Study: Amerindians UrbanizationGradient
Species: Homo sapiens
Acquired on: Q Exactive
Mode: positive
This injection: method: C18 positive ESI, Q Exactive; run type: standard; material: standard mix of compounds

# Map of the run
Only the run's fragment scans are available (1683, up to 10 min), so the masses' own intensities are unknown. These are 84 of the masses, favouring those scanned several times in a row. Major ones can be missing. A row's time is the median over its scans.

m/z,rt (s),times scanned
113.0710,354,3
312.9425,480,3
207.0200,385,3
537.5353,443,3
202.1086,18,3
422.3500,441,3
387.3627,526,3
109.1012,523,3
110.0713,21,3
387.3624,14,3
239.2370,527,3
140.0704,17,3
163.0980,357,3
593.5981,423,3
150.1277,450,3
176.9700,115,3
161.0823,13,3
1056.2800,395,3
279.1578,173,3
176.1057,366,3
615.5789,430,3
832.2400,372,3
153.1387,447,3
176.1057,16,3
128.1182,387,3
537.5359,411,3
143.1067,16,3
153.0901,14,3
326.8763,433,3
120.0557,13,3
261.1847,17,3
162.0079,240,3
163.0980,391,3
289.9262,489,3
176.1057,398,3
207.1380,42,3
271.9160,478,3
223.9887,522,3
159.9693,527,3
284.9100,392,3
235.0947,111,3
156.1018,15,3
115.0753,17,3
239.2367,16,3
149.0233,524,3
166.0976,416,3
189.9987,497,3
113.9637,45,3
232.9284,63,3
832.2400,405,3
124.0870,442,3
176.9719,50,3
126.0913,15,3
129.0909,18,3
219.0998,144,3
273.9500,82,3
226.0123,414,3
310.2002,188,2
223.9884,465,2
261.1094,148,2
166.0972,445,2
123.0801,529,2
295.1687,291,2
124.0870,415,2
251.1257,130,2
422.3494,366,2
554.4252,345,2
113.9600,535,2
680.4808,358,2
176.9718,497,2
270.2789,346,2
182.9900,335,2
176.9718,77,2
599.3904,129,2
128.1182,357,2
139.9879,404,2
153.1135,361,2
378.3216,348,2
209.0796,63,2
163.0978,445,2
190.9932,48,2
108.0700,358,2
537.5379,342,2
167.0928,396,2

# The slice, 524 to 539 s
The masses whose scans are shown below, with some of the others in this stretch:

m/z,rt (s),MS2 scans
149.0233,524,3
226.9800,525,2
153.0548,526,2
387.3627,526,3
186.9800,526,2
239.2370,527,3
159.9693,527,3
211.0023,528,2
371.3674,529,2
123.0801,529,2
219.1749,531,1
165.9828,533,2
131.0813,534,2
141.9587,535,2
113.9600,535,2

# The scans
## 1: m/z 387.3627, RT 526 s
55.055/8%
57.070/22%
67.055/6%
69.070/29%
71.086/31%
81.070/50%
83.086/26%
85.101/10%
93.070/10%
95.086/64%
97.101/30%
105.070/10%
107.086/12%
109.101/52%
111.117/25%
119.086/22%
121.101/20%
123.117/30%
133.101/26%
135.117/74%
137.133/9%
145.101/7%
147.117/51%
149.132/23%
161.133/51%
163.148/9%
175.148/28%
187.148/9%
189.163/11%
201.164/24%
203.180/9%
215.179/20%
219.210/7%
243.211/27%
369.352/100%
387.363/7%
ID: Likely formula C27H46O ([M+H]+, ion C27H47O+). Class: Steroids and steroid derivatives.
Possible structures for C27H46O [M+H]+ (probability):
- Cholestan-3-One, CC(C)CCCC(C)C1CCC2C3CCC4CC(=O)CCC4(C)C3CCC12C, p=0.15
- CC(C)CCCC(C)C1CCC2C3CCC4CC(O)CCC45CC35CCC12C, p=0.05
- other, p=0.80
Assigned peaks:
- 55.055 C4H7+
- 57.070 C4H9+
- 67.055 C5H7+
- 69.070 C5H9+
- 71.086 C5H11+
- 81.070 C6H9+
- 83.086 C6H11+
- 85.101 C6H13+
- 93.070 C7H9+
- 95.086 C7H11+
- 97.101 C7H13+
- 105.070 C8H9+
- 107.086 C8H11+
- 109.101 C8H13+
- 111.117 C8H15+
- 119.086 C9H11+
- 121.101 C9H13+
- 123.117 C9H15+
- 133.101 C10H13+
- 135.117 C10H15+
- 137.133 C10H17+
- 145.101 C11H13+
- 147.117 C11H15+
- 149.132 C11H17+
- 161.133 C12H17+
- 163.148 C12H19+
- 175.148 C13H19+
- 187.148 C14H19+
- 189.163 C14H21+ (loss of C13H26O)
- 201.164 C15H21+ (loss of C12H26O)
- 203.180 C15H23+ (loss of C12H24O)
- 215.179 C16H23+ (loss of C11H24O)
- 243.211 C18H27+ (loss of C9H20O)
- 369.352 C27H45+ (loss of H2O)
- 387.363 C27H47O+ (precursor)

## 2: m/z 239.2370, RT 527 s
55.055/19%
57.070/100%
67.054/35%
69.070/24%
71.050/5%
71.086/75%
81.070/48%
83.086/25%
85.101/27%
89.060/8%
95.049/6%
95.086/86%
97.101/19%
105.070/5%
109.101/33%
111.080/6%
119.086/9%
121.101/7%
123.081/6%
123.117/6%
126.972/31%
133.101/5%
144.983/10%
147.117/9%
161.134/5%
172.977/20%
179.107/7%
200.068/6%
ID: The ion is C16H31O+. Class: Fatty Acyls.
Assigned peaks:
- 55.055 C4H7+ (loss of C12H24O)
- 57.070 C4H9+ (loss of C12H22O)
- 67.054 C5H7+ (loss of C11H24O)
- 69.070 C5H9+ (loss of C11H22O)
- 71.050 C4H7O+ (loss of C12H24)
- 71.086 C5H11+ (loss of C11H20O)
- 81.070 C6H9+ (loss of C10H22O)
- 83.086 C6H11+ (loss of C10H20O)
- 85.101 C6H13+ (loss of C10H18O)
- 95.086 C7H11+ (loss of C9H20O)
- 97.101 C7H13+ (loss of C9H18O)
- 109.101 C8H13+ (loss of C8H18O)
- 111.080 C7H11O+ (loss of C9H20)
- 121.101 C9H13+
- 123.117 C9H15+ (loss of C7H16O)

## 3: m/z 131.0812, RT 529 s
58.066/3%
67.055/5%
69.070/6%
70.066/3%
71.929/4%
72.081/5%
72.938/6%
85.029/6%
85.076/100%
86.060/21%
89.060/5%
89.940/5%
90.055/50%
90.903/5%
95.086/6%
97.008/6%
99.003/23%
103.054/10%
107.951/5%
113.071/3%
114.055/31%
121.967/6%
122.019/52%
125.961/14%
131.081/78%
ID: The ion is C5H11N2O2+. Class: Carboxylic acids and derivatives.
Assigned peaks:
- 72.081 C4H10N+ (loss of CHNO2)
- 85.029 C4H5O2+ (loss of CH6N2)
- 85.076 C4H9N2+ (loss of CH2O2)
- 86.060 C4H8NO+ (loss of CH3NO)
- 89.060 C4H9O2+ (loss of CH2N2)
- 90.055 C3H8NO2+ (loss of C2H3N)
- 114.055 C5H8NO2+ (loss of NH3)
- 131.081 C5H11N2O2+ (precursor)

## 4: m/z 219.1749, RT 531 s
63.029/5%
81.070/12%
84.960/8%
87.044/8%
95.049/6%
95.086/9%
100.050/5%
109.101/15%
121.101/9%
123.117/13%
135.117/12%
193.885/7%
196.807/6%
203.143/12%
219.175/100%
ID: The ion is C15H23O+.
Possible structures for C15H22O [M+H]+ (probability):
- beta-Sinensal, C=CC(=C)CCC=C(C)CCC=C(C)C=O, p=0.36
- CC1(C)CCC=C(C2CC=C(C=O)CC2)C1, p=0.12
- alpha-Sinensal, C=CC(C)=CCC=C(C)CCC=C(C)C=O, p=0.09
- other, p=0.43
Assigned peaks:
- 81.070 C6H9+ (loss of C9H14O)
- 95.049 C6H7O+ (loss of C9H16)
- 95.086 C7H11+ (loss of C8H12O)
- 109.101 C8H13+ (loss of C7H10O)
- 121.101 C9H13+ (loss of C6H10O)
- 123.117 C9H15+ (loss of C6H8O)
- 135.117 C10H15+ (loss of C5H8O)
- 203.143 C14H19O+ (loss of CH4)
- 219.175 C15H23O+ (precursor)

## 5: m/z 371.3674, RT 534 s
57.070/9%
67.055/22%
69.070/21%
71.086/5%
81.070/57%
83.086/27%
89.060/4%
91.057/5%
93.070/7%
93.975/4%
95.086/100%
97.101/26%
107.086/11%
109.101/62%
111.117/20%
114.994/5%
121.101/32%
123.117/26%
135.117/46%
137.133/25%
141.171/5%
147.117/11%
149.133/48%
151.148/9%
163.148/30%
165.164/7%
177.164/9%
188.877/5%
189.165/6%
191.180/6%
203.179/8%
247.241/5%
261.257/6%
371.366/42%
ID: The ion is C27H47+. Class: Steroids and steroid derivatives.
Assigned peaks:
- 57.070 C4H9+
- 67.055 C5H7+
- 69.070 C5H9+
- 71.086 C5H11+
- 81.070 C6H9+
- 83.086 C6H11+
- 93.070 C7H9+
- 95.086 C7H11+
- 97.101 C7H13+
- 107.086 C8H11+
- 109.101 C8H13+
- 111.117 C8H15+
- 121.101 C9H13+
- 123.117 C9H15+
- 135.117 C10H15+
- 137.133 C10H17+
- 147.117 C11H15+
- 149.133 C11H17+
- 151.148 C11H19+
- 163.148 C12H19+
- 165.164 C12H21+
- 177.164 C13H21+ (loss of C14H26)
- 191.180 C14H23+ (loss of C13H24)
- 203.179 C15H23+ (loss of C12H24)
- 261.257 C19H33+ (loss of C8H14)
- 371.366 C27H47+ (precursor)

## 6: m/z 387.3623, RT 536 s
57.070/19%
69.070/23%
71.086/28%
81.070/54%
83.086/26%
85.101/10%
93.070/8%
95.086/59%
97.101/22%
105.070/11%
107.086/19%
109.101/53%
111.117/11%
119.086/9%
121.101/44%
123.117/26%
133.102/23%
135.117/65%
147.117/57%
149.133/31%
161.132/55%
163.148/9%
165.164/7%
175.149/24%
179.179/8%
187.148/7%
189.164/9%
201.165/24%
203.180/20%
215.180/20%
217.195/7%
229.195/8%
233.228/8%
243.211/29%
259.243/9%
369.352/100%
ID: Likely formula C27H46O ([M+H]+, ion C27H47O+). Class: Steroids and steroid derivatives.
Possible structures for C27H46O [M+H]+ (probability):
- Cholestan-3-One, CC(C)CCCC(C)C1CCC2C3CCC4CC(=O)CCC4(C)C3CCC12C, p=0.15
- CC(C)CCCC(C)C1CCC2C3CCC4CC(O)CCC45CC35CCC12C, p=0.05
- other, p=0.80
Assigned peaks:
- 57.070 C4H9+
- 69.070 C5H9+
- 71.086 C5H11+
- 81.070 C6H9+
- 83.086 C6H11+
- 85.101 C6H13+
- 93.070 C7H9+
- 95.086 C7H11+
- 97.101 C7H13+
- 105.070 C8H9+
- 107.086 C8H11+
- 109.101 C8H13+
- 111.117 C8H15+
- 119.086 C9H11+
- 121.101 C9H13+
- 123.117 C9H15+
- 133.102 C10H13+
- 135.117 C10H15+
- 147.117 C11H15+
- 149.133 C11H17+
- 161.132 C12H17+
- 163.148 C12H19+
- 165.164 C12H21+
- 175.149 C13H19+
- 179.179 C13H23+
- 187.148 C14H19+
- 189.164 C14H21+ (loss of C13H26O)
- 201.165 C15H21+ (loss of C12H26O)
- 203.180 C15H23+ (loss of C12H24O)
- 215.180 C16H23+ (loss of C11H24O)
- 217.195 C16H25+ (loss of C11H22O)
- 229.195 C17H25+ (loss of C10H22O)
- 233.228 C17H29+ (loss of C10H18O)
- 243.211 C18H27+ (loss of C9H20O)
- 259.243 C19H31+ (loss of C8H16O)
- 369.352 C27H45+ (loss of H2O)

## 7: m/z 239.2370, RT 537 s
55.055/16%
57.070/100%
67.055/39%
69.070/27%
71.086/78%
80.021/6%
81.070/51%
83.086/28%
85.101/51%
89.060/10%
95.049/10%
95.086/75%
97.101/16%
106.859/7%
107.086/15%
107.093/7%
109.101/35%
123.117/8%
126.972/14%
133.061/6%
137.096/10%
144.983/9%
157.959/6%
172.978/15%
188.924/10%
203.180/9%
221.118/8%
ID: The ion is C16H31O+. Class: Fatty Acyls.
Assigned peaks:
- 55.055 C4H7+ (loss of C12H24O)
- 57.070 C4H9+ (loss of C12H22O)
- 67.055 C5H7+ (loss of C11H24O)
- 69.070 C5H9+ (loss of C11H22O)
- 71.086 C5H11+ (loss of C11H20O)
- 81.070 C6H9+ (loss of C10H22O)
- 83.086 C6H11+ (loss of C10H20O)
- 85.101 C6H13+ (loss of C10H18O)
- 95.086 C7H11+ (loss of C9H20O)
- 97.101 C7H13+ (loss of C9H18O)
- 107.086 C8H11+
- 109.101 C8H13+ (loss of C8H18O)
- 123.117 C9H15+ (loss of C7H16O)

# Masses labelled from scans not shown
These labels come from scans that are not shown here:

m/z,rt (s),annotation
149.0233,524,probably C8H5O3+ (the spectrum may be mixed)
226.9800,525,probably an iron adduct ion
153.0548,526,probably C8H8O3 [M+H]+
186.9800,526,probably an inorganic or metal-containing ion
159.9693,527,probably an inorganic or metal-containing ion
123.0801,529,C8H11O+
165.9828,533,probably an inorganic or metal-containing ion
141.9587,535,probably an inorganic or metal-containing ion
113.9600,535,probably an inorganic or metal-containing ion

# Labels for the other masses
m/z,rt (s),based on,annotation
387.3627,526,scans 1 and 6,probably C27H46O [M+H]+
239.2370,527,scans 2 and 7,C16H31O+
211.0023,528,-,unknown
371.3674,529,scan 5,C27H47+
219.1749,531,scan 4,C15H23O+
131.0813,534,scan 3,C5H11N2O2+